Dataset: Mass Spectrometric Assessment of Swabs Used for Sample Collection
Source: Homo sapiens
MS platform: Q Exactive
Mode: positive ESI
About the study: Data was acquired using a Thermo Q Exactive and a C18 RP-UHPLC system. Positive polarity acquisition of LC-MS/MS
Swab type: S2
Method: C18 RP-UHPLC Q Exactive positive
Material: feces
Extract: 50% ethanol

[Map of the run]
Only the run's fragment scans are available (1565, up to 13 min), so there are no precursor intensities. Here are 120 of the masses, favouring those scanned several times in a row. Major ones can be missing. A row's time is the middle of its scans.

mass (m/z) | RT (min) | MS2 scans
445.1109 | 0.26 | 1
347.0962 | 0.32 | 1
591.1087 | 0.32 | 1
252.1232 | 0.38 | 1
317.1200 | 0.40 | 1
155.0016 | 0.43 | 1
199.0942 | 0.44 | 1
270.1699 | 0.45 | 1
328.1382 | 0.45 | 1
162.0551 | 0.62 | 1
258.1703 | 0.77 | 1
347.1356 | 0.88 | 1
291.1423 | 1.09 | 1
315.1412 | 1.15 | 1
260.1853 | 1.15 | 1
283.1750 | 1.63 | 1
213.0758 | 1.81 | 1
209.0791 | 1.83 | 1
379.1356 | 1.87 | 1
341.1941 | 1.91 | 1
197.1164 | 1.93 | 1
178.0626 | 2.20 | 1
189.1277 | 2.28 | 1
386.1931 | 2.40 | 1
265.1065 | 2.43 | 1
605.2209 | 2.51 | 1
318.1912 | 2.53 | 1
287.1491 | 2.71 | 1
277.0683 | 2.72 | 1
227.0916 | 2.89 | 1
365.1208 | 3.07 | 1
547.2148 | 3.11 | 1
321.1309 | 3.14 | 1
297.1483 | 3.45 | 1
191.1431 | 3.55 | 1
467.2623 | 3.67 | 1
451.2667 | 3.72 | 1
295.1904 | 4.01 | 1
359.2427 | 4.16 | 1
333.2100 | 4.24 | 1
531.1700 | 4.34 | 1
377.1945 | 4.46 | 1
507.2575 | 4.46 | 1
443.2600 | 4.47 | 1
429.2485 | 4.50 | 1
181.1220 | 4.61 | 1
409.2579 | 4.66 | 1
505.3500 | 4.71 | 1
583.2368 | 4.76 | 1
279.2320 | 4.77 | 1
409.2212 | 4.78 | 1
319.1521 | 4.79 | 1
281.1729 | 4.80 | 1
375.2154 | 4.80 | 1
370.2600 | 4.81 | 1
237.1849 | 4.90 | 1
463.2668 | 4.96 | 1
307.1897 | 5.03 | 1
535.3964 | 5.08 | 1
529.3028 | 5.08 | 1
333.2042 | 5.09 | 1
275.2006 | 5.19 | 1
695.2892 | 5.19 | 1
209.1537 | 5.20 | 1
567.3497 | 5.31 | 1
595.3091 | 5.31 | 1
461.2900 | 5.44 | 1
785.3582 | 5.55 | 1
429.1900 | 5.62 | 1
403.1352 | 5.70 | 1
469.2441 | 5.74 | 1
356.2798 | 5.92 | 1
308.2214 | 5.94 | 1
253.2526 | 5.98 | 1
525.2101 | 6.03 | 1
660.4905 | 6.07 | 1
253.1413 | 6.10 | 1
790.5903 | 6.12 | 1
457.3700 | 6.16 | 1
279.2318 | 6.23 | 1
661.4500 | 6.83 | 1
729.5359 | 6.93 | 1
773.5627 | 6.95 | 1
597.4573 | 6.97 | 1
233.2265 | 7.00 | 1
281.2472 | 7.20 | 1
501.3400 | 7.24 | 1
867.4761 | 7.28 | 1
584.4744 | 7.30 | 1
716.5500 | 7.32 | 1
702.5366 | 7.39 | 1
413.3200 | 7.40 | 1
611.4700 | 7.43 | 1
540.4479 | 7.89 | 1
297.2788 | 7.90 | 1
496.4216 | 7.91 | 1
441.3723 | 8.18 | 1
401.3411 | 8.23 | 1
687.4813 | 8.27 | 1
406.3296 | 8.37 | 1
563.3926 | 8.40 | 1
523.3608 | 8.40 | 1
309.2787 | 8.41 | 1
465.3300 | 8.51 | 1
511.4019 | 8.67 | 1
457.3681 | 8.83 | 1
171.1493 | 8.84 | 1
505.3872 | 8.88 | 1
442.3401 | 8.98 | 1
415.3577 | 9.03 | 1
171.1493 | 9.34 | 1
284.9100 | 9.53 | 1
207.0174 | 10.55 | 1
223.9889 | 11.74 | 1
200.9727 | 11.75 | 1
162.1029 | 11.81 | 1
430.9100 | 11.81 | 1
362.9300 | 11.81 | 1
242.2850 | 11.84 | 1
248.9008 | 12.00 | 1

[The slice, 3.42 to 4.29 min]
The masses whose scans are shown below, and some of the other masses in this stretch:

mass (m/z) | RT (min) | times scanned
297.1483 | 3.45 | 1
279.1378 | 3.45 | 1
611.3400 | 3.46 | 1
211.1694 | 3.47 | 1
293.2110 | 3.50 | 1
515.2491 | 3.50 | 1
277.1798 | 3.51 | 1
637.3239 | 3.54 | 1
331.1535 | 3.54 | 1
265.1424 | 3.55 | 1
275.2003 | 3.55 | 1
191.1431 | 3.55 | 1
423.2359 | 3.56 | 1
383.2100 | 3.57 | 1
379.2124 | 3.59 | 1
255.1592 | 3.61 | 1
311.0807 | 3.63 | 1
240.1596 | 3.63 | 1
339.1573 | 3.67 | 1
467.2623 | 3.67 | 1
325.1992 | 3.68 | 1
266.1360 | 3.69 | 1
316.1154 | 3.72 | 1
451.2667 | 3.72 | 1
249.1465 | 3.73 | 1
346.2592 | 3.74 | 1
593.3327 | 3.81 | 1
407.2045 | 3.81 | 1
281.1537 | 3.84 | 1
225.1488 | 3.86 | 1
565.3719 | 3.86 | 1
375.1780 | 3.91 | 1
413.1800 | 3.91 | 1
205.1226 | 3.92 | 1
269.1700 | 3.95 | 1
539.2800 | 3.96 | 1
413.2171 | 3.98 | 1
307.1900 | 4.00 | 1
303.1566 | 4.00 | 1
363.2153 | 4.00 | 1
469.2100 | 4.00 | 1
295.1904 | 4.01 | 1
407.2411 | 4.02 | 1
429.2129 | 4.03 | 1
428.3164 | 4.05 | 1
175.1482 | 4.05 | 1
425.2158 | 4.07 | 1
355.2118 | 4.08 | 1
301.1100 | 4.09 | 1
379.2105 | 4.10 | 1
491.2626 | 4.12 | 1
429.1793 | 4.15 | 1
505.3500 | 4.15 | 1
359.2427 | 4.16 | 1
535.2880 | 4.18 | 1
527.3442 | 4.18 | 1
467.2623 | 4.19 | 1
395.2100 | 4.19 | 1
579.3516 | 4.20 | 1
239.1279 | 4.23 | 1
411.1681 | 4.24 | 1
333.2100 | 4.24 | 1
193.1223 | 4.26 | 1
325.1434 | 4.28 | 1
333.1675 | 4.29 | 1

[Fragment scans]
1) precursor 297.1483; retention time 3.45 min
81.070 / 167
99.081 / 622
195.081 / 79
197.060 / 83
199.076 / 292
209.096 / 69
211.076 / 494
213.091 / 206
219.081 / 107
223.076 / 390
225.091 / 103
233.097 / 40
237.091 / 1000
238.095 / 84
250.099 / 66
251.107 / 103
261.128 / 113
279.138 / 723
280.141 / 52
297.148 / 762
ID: Composition C19H21O3+; not identified further.
Peak assignments: 81.070: C6H9+; 99.081: C6H11O+; 195.081: C14H11O+; 197.060: C13H9O2+; 199.076: C13H11O2+ loss of C6H10O; 209.096: C15H13O+ loss of C4H8O2; 211.076: C14H11O2+ loss of C5H10O; 213.091: C14H13O2+ loss of C5H8O; 219.081: C16H11O+; 223.076: C15H11O2+ loss of C4H10O; 225.091: C15H13O2+ loss of C4H8O; 233.097: C17H13O+; 237.091: C16H13O2+ loss of C3H8O; 251.107: C17H15O2+ loss of C2H6O; 261.128: C19H17O+ loss of 2 H2O; 279.138: C19H19O2+ loss of H2O; 297.148: precursor

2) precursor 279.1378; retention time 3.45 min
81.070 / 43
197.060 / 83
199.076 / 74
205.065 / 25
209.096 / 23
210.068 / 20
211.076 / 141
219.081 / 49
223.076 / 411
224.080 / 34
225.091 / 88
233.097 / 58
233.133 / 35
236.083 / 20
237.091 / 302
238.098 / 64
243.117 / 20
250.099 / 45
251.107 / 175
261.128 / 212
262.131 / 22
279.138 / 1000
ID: Composition C19H19O2+; not identified further.
Peak assignments: 81.070: C6H9+; 197.060: C13H9O2+ loss of C6H10; 199.076: C13H11O2+ loss of C6H8; 205.065: C15H9O+ loss of C4H10O; 209.096: C15H13O+ loss of C4H6O; 211.076: C14H11O2+ loss of C5H8; 219.081: C16H11O+ loss of C3H8O; 223.076: C15H11O2+ loss of C4H8; 225.091: C15H13O2+ loss of C4H6; 233.097: C17H13O+ loss of C2H6O; 233.133: C18H17+ loss of CH2O2; 237.091: C16H13O2+ loss of C3H6; 243.117: C19H15+ loss of 2 H2O; 250.099: C17H14O2+•; 251.107: C17H15O2+ loss of C2H4; 261.128: C19H17O+ loss of H2O; 279.138: precursor

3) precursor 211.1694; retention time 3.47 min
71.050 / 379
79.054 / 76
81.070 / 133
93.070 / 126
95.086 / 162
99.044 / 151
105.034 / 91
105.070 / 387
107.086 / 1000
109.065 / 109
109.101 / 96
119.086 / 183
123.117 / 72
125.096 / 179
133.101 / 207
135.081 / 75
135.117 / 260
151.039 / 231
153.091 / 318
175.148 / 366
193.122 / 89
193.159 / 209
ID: C13H23O2+; most likely C13H22O2 as [M+H]+. No structure assigned.
Structure candidates for C13H22O2 [M+H]+, most likely first: 0.09 CC(=O)CCC=C(C)CCC(=O)C(C)C (in silico); 0.07 C=C1CCC(O)C(C)(C)C1CCC(C)=O; 0.04 4-(4-hydroxy-2,6,6-trimethylcyclohexen-1-yl)butan-2-one, CC(=O)CCC1=C(C)CC(O)CC1(C)C; 0.80 something else
Peak assignments: 71.050: C4H7O+; 79.054: C6H7+; 81.070: C6H9+; 93.070: C7H9+; 95.086: C7H11+; 99.044: C5H7O2+; 105.070: C8H9+; 107.086: C8H11+; 109.065: C7H9O+; 109.101: C8H13+; 123.117: C9H15+ loss of C4H8O2; 125.096: C8H13O+ loss of C5H10O; 133.101: C10H13+; 135.117: C10H15+ loss of C3H8O2; 153.091: C9H13O2+ loss of C4H10; 175.148: C13H19+ loss of 2 H2O; 193.159: C13H21O+ loss of H2O

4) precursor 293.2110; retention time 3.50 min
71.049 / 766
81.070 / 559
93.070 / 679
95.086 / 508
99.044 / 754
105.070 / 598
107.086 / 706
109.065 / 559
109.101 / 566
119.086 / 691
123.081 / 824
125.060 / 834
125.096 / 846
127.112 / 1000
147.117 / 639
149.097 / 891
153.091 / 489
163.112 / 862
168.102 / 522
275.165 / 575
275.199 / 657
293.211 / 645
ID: Composition C18H29O3+; not identified further.
Peak assignments: 71.049: C4H7O+; 81.070: C6H9+; 93.070: C7H9+; 95.086: C7H11+; 99.044: C5H7O2+; 105.070: C8H9+; 107.086: C8H11+; 109.065: C7H9O+; 109.101: C8H13+; 119.086: C9H11+; 123.081: C8H11O+; 125.060: C7H9O2+; 125.096: C8H13O+; 127.112: C8H15O+; 147.117: C11H15+; 149.097: C10H13O+; 153.091: C9H13O2+; 163.112: C11H15O+; 293.211: precursor

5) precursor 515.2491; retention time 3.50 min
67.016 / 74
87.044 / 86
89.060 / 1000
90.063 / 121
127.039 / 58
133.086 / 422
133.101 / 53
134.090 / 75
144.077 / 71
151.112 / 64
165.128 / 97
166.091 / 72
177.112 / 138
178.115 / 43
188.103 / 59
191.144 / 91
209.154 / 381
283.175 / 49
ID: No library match. Formula: undetermined. Fragments with one fitting formula: 165.128 C11H17O+, 151.112 C10H15O+, 144.077 C5H10N3O2+, 133.086 C6H13O3+, 127.039 C6H7O3+, 89.060 C4H9O2+, 87.044 C4H7O2+. Commonly read as 133.086 (polyethylene glycol unit), 89.060 (polyethylene glycol unit), though other structures fit.

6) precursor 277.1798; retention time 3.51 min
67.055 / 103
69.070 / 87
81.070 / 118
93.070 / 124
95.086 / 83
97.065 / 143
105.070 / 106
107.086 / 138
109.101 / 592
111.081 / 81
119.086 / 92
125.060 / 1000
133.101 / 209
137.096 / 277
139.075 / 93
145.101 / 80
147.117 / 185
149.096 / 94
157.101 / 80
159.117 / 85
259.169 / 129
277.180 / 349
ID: Composition C17H25O3+; not identified further.
Peak assignments: 67.055: C5H7+; 69.070: C5H9+; 81.070: C6H9+; 93.070: C7H9+; 95.086: C7H11+; 97.065: C6H9O+; 105.070: C8H9+; 107.086: C8H11+; 109.101: C8H13+; 111.081: C7H11O+; 119.086: C9H11+; 125.060: C7H9O2+; 133.101: C10H13+; 137.096: C9H13O+; 139.075: C8H11O2+; 145.101: C11H13+; 147.117: C11H15+; 149.096: C10H13O+; 157.101: C12H13+; 159.117: C12H15+; 259.169: C17H23O2+ loss of H2O; 277.180: precursor

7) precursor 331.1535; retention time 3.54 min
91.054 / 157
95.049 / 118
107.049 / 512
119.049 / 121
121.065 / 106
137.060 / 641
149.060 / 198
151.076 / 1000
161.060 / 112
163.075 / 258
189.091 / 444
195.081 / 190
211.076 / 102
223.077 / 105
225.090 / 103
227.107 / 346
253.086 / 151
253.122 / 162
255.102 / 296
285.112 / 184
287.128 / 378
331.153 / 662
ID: Composition C19H23O5+; not identified further.
Peak assignments: 91.054: C7H7+; 95.049: C6H7O+; 107.049: C7H7O+; 119.049: C8H7O+; 121.065: C8H9O+; 137.060: C8H9O2+; 149.060: C9H9O2+; 151.076: C9H11O2+; 161.060: C10H9O2+; 163.075: C10H11O2+; 189.091: C12H13O2+; 195.081: C14H11O+; 211.076: C14H11O2+; 227.107: C15H15O2+; 253.086: C16H13O3+; 253.122: C17H17O2+ loss of C2H6O3; 255.102: C16H15O3+ loss of C3H8O2; 285.112: C17H17O4+ loss of C2H6O; 287.128: C17H19O4+ loss of C2H4O; 331.153: precursor

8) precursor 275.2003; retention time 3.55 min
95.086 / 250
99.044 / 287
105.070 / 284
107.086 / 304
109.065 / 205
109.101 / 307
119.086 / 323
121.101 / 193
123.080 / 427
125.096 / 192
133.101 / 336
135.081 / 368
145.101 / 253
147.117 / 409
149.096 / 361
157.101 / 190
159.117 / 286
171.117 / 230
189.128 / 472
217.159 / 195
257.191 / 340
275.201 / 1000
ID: Composition C18H27O2+; not identified further.
Peak assignments: 95.086: C7H11+; 99.044: C5H7O2+; 105.070: C8H9+; 107.086: C8H11+; 109.065: C7H9O+; 109.101: C8H13+; 119.086: C9H11+; 121.101: C9H13+; 123.080: C8H11O+; 125.096: C8H13O+; 133.101: C10H13+; 135.081: C9H11O+; 145.101: C11H13+; 147.117: C11H15+; 149.096: C10H13O+; 157.101: C12H13+; 159.117: C12H15+; 171.117: C13H15+; 189.128: C13H17O+ loss of C5H10O; 217.159: C15H21O+ loss of C3H6O; 257.191: C18H25O+ loss of H2O; 275.201: precursor

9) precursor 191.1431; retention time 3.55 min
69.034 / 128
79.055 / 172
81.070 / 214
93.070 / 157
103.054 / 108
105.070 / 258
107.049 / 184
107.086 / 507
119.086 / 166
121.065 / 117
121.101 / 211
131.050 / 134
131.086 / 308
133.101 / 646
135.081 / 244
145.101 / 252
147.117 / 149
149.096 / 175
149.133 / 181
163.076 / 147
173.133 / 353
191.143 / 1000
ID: Composition C13H19O+; not identified further.
Peak assignments: 69.034: C4H5O+; 79.055: C6H7+; 81.070: C6H9+; 93.070: C7H9+ loss of C6H10O; 103.054: C8H7+ loss of C5H12O; 105.070: C8H9+ loss of C5H10O; 107.049: C7H7O+ loss of C6H12; 107.086: C8H11+ loss of C5H8O; 119.086: C9H11+ loss of C4H8O; 121.065: C8H9O+ loss of C5H10; 121.101: C9H13+ loss of C4H6O; 131.086: C10H11+ loss of C3H8O; 133.101: C10H13+ loss of C3H6O; 135.081: C9H11O+ loss of C4H8; 145.101: C11H13+ loss of C2H6O; 147.117: C11H15+ loss of C2H4O; 149.096: C10H13O+ loss of C3H6; 149.133: C11H17+ loss of C2H2O; 173.133: C13H17+ loss of H2O; 191.143: precursor

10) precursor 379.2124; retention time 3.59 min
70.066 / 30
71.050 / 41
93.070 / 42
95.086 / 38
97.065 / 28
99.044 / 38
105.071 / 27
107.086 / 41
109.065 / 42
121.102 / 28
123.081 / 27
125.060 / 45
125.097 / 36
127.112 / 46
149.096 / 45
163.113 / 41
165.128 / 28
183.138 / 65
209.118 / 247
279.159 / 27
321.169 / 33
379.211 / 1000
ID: Precursor ion composition C21H31O6+; no structure assigned.
Peak assignments: 71.050: C4H7O+; 93.070: C7H9+; 95.086: C7H11+; 97.065: C6H9O+; 99.044: C5H7O2+; 105.071: C8H9+; 107.086: C8H11+; 109.065: C7H9O+; 121.102: C9H13+; 123.081: C8H11O+; 125.060: C7H9O2+; 125.097: C8H13O+; 127.112: C8H15O+; 149.096: C10H13O+; 163.113: C11H15O+; 165.128: C11H17O+; 183.138: C11H19O2+; 209.118: C12H17O3+; 279.159: C16H23O4+; 321.169: C18H25O5+ loss of C3H6O; 379.211: precursor

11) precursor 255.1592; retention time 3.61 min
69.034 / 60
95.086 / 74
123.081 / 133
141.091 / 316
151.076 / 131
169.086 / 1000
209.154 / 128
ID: Composition C14H23O4+; not identified further.
Peak assignments: 69.034: C4H5O+; 95.086: C7H11+; 123.081: C8H11O+; 141.091: C8H13O2+; 151.076: C9H11O2+; 169.086: C9H13O3+ loss of C5H10O; 209.154: C13H21O2+ loss of CH2O2

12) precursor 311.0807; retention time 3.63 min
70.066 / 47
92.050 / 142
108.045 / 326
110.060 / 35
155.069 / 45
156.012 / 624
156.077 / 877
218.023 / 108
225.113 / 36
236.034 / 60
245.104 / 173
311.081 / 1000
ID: [M+H]+ of Sulfadimethoxine (C12H14N4O4S); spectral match. COc1cc(NS(=O)(=O)c2ccc(N)cc2)nc(OC)n1 The isomer Sulfadoxine (COc1ncnc(NS(=O)(=O)c2ccc(N)cc2)c1OC) fits about as well.
Peak assignments: 92.050: C6H6N+; 108.045: C6H6NO+; 110.060: C6H8NO+; 156.012: C6H6NO2S+; 156.077: C6H10N3O2+; 218.023: C6H8N3O4S+ loss of C6H7N; 245.104: C12H13N4O2+ loss of H2O2S; 311.081: precursor

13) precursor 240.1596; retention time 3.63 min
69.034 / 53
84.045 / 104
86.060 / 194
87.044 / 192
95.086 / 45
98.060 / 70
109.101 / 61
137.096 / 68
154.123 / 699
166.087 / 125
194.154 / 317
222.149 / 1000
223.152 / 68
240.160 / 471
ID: Composition C13H22NO3+; not identified further.
Peak assignments: 69.034: C4H5O+; 84.045: C4H6NO+; 86.060: C4H8NO+; 87.044: C4H7O2+; 95.086: C7H11+; 98.060: C5H8NO+; 109.101: C8H13+; 137.096: C9H13O+; 154.123: C9H16NO+ loss of C4H6O2; 166.087: C9H12NO2+ loss of C4H10O; 194.154: C12H20NO+ loss of CH2O2; 222.149: C13H20NO2+ loss of H2O; 240.160: precursor

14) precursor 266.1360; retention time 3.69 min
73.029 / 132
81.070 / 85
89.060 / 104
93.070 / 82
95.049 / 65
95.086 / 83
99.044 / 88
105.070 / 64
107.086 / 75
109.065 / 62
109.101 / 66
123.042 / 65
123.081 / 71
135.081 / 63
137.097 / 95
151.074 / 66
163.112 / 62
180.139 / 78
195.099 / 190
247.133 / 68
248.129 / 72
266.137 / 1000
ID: Composition C12H21NNaO4+; not identified further. This ion alone may not settle the call.
Peak assignments: 73.029: C3H5O2+; 81.070: C6H9+; 89.060: C4H9O2+; 93.070: C7H9+; 95.049: C6H7O+; 95.086: C7H11+; 99.044: C5H7O2+; 105.070: C8H9+; 107.086: C8H11+; 109.065: C7H9O+; 109.101: C8H13+; 123.042: C5H8NaO2+; 123.081: C8H11O+; 135.081: C9H11O+; 137.097: C9H13O+; 151.074: C7H12NaO2+; 163.112: C11H15O+; 180.139: C11H18NO+ loss of CH3NaO3; 195.099: C9H16NaO3+ loss of C3H5NO; 266.137: precursor

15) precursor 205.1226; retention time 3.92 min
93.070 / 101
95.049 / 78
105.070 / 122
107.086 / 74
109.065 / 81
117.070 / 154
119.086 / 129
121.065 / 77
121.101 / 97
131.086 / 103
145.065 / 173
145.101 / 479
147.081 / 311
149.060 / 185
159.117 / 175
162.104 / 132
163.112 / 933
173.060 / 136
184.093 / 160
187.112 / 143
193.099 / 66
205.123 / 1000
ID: Composition C13H17O2+; not identified further.
Peak assignments: 93.070: C7H9+; 95.049: C6H7O+; 105.070: C8H9+; 107.086: C8H11+ loss of C5H6O2; 109.065: C7H9O+ loss of C6H8O; 117.070: C9H9+ loss of C4H8O2; 119.086: C9H11+ loss of C4H6O2; 121.065: C8H9O+ loss of C5H8O; 121.101: C9H13+ loss of C4H4O2; 131.086: C10H11+ loss of C3H6O2; 145.065: C10H9O+ loss of C3H8O; 145.101: C11H13+ loss of C2H4O2; 147.081: C10H11O+ loss of C3H6O; 149.060: C9H9O2+ loss of C4H8; 159.117: C12H15+ loss of CH2O2; 162.104: C11H14O+•; 163.112: C11H15O+ loss of C2H2O; 187.112: C13H15O+ loss of H2O; 205.123: precursor

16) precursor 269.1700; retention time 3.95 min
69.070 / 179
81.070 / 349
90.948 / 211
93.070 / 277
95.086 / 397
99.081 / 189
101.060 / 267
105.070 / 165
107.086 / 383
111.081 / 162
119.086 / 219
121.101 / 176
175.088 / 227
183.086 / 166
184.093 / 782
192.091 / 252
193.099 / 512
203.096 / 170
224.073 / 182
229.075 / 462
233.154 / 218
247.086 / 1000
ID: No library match. Formula: undetermined. Fragments with one fitting formula: 121.101 C9H13+, 119.086 C9H11+, 111.081 C7H11O+, 107.086 C8H11+, 105.070 C8H9+, 99.081 C6H11O+, 95.086 C7H11+, 93.070 C7H9+, 81.070 C6H9+, 69.070 C5H9+.

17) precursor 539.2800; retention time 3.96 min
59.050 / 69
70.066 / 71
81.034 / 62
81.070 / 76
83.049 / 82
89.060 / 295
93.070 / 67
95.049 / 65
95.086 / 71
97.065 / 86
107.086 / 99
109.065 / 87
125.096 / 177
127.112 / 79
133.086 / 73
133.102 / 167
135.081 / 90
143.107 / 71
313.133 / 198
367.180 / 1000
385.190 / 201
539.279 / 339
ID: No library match. Formula: undetermined. Fragments with one fitting formula: 143.107 C8H15O2+, 135.081 C9H11O+, 133.102 C10H13+, 133.086 C6H13O3+, 127.112 C8H15O+, 125.096 C8H13O+, 109.065 C7H9O+, 107.086 C8H11+, 97.065 C6H9O+, 95.086 C7H11+, 95.049 C6H7O+, 93.070 C7H9+, 89.060 C4H9O2+, 83.049 C5H7O+, 81.070 C6H9+, 81.034 C5H5O+, 70.066 C4H8N+, 59.050 C3H7O+. Commonly read as 89.060 (polyethylene glycol unit), though other structures fit.

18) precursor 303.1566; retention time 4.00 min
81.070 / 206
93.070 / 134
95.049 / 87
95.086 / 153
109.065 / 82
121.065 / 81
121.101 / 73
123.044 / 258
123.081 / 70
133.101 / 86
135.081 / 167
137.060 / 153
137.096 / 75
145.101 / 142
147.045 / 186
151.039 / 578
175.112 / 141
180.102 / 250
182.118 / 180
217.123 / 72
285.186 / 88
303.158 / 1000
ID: Composition C16H24NaO4+; not identified further. This ion alone may not settle the call.
Peak assignments: 81.070: C6H9+; 93.070: C7H9+; 95.049: C6H7O+; 95.086: C7H11+; 109.065: C7H9O+; 121.065: C8H9O+; 121.101: C9H13+; 123.044: C7H7O2+; 123.081: C8H11O+; 133.101: C10H13+; 135.081: C9H11O+; 137.060: C8H9O2+; 137.096: C9H13O+; 145.101: C11H13+; 147.045: C9H7O2+; 151.039: C8H7O3+; 175.112: C12H15O+; 217.123: C14H17O2+; 303.158: precursor

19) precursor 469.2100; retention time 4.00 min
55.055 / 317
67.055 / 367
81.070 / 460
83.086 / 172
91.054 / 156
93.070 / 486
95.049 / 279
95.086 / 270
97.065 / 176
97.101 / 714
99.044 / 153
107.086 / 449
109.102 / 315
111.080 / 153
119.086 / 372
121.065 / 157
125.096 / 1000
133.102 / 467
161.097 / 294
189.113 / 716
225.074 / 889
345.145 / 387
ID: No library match. Candidate ion formulas, none certain: C20H37O10S+ 0.18. Fragments with one fitting formula: 133.102 C10H13+, 125.096 C8H13O+, 121.065 C8H9O+, 119.086 C9H11+, 109.102 C8H13+, 107.086 C8H11+, 99.044 C5H7O2+, 97.101 C7H13+, 97.065 C6H9O+, 95.086 C7H11+, 95.049 C6H7O+, 93.070 C7H9+, 91.054 C7H7+, 83.086 C6H11+, 81.070 C6H9+, 67.055 C5H7+, 55.055 C4H7+. Commonly read as 91.054 (benzyl or tropylium), though other structures fit.

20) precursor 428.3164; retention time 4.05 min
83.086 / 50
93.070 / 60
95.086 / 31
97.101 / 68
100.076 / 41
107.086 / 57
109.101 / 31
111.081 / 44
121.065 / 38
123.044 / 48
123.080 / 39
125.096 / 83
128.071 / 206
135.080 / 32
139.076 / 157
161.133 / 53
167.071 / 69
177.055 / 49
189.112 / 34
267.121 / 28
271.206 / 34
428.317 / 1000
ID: Formula C27H41NO3 ([M+H]+), rings plus double bonds: 8. No structure assigned.
Peak assignments: 83.086: C6H11+; 93.070: C7H9+; 95.086: C7H11+; 97.101: C7H13+; 100.076: C5H10NO+; 107.086: C8H11+; 109.101: C8H13+; 111.081: C7H11O+; 121.065: C8H9O+; 123.044: C7H7O2+; 123.080: C8H11O+; 125.096: C8H13O+; 128.071: C6H10NO2+; 135.080: C9H11O+; 139.076: C8H11O2+; 161.133: C12H17+; 167.071: C9H11O3+; 177.055: C10H9O3+; 271.206: C19H27O+; 428.317: precursor

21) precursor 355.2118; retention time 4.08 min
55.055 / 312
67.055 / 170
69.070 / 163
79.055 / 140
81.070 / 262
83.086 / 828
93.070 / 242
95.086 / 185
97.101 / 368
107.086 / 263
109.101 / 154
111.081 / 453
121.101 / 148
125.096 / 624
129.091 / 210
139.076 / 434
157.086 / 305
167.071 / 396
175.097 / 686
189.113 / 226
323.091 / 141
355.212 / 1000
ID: Tentative composition C19H31O6+.
Peak assignments: 55.055: C4H7+; 67.055: C5H7+; 69.070: C5H9+; 79.055: C6H7+; 81.070: C6H9+; 83.086: C6H11+; 93.070: C7H9+; 95.086: C7H11+; 97.101: C7H13+; 107.086: C8H11+; 109.101: C8H13+; 111.081: C7H11O+; 121.101: C9H13+; 125.096: C8H13O+; 129.091: C7H13O2+; 139.076: C8H11O2+; 157.086: C8H13O3+; 167.071: C9H11O3+; 175.097: C8H15O4+; 189.113: C9H17O4+; 355.212: precursor

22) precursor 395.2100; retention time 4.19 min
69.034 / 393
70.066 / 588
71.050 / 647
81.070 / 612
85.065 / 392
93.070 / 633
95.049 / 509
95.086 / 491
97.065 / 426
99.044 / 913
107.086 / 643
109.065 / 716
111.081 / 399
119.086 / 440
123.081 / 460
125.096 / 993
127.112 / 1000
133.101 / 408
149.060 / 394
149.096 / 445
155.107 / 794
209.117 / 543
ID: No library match. Formula: undetermined. Fragments with one fitting formula: 155.107 C9H15O2+, 149.096 C10H13O+, 133.101 C10H13+, 127.112 C8H15O+, 125.096 C8H13O+, 123.081 C8H11O+, 119.086 C9H11+, 111.081 C7H11O+, 109.065 C7H9O+, 107.086 C8H11+, 99.044 C5H7O2+, 97.065 C6H9O+, 95.086 C7H11+, 95.049 C6H7O+, 93.070 C7H9+, 85.065 C5H9O+, 81.070 C6H9+, 71.050 C4H7O+, 70.066 C4H8N+, 69.034 C4H5O+. Commonly read as 70.066 (proline immonium), though other structures fit.

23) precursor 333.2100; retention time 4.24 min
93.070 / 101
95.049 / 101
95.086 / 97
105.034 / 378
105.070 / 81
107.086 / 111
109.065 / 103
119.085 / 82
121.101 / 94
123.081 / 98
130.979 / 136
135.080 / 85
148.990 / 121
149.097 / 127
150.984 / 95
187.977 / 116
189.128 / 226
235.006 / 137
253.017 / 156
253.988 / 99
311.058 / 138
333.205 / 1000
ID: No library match. Formula: undetermined. Fragments with one fitting formula: 123.081 C8H11O+, 121.101 C9H13+, 119.085 C9H11+, 109.065 C7H9O+, 107.086 C8H11+, 105.070 C8H9+, 95.086 C7H11+, 95.049 C6H7O+, 93.070 C7H9+.

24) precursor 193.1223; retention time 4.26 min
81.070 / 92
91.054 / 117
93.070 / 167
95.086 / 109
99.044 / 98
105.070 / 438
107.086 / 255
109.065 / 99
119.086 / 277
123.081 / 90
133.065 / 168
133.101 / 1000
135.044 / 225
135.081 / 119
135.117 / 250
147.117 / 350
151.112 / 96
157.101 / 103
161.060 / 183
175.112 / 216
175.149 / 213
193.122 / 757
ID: Composition C12H17O2+; not identified further.
Peak assignments: 81.070: C6H9+; 91.054: C7H7+; 93.070: C7H9+; 95.086: C7H11+ loss of C5H6O2; 99.044: C5H7O2+ loss of C7H10; 105.070: C8H9+ loss of C4H8O2; 107.086: C8H11+ loss of C4H6O2; 109.065: C7H9O+ loss of C5H8O; 119.086: C9H11+ loss of C3H6O2; 123.081: C8H11O+ loss of C4H6O; 133.065: C9H9O+ loss of C3H8O; 133.101: C10H13+ loss of C2H4O2; 135.044: C8H7O2+ loss of C4H10; 135.081: C9H11O+ loss of C3H6O; 135.117: C10H15+ loss of C2H2O2; 147.117: C11H15+ loss of CH2O2; 151.112: C10H15O+ loss of C2H2O; 157.101: C12H13+ loss of 2 H2O; 175.112: C12H15O+ loss of H2O; 193.122: precursor

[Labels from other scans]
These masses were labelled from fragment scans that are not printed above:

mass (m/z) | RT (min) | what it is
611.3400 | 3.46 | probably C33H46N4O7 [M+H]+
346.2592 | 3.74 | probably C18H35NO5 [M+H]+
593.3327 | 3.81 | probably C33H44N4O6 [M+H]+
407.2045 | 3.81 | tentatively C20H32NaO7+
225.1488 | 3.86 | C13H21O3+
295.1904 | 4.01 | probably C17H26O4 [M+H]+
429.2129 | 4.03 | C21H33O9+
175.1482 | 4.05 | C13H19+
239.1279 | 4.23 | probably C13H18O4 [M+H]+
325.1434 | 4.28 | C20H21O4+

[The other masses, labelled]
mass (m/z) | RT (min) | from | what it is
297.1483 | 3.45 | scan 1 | C19H21O3+
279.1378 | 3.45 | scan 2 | C19H19O2+
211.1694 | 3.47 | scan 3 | probably C13H22O2 [M+H]+
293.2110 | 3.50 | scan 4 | C18H29O3+
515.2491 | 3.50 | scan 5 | unknown
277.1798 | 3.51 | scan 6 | C17H25O3+
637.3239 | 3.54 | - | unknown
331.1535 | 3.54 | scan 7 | C19H23O5+
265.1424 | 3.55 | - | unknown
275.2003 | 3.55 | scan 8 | C18H27O2+
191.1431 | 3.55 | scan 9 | C13H19O+
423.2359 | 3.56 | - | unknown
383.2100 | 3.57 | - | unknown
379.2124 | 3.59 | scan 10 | C21H31O6+
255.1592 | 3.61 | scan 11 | C14H23O4+
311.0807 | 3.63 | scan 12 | putatively Sulfadimethoxine or an isomer, C12H14N4O4S [M+H]+, often an added standard
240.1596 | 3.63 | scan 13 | C13H22NO3+
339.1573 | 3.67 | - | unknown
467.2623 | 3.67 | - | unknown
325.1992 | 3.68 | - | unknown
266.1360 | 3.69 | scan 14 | probably C12H21NNaO4+
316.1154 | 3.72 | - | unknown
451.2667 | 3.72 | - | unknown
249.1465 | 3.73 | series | probably an ethoxylated polymer, one of a series with steps of C2H4O
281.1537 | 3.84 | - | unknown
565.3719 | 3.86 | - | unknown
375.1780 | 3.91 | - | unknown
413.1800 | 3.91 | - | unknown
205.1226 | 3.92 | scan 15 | C13H17O2+
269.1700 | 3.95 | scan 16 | unknown
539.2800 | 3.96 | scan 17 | unknown
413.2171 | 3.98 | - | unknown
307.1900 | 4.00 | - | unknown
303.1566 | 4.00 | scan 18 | probably C16H24NaO4+
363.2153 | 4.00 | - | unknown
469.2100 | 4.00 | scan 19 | unknown
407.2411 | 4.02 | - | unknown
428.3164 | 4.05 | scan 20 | probably C27H41NO3 [M+H]+
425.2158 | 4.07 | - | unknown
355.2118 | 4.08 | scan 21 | tentatively C19H31O6+
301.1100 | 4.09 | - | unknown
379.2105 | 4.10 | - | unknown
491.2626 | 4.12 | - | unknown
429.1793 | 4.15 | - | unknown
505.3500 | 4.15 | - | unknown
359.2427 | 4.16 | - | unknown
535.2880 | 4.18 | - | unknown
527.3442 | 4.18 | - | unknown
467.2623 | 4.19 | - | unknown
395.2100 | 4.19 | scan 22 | unknown
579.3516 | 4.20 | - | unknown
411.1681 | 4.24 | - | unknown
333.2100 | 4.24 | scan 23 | unknown
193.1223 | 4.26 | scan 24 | C12H17O2+
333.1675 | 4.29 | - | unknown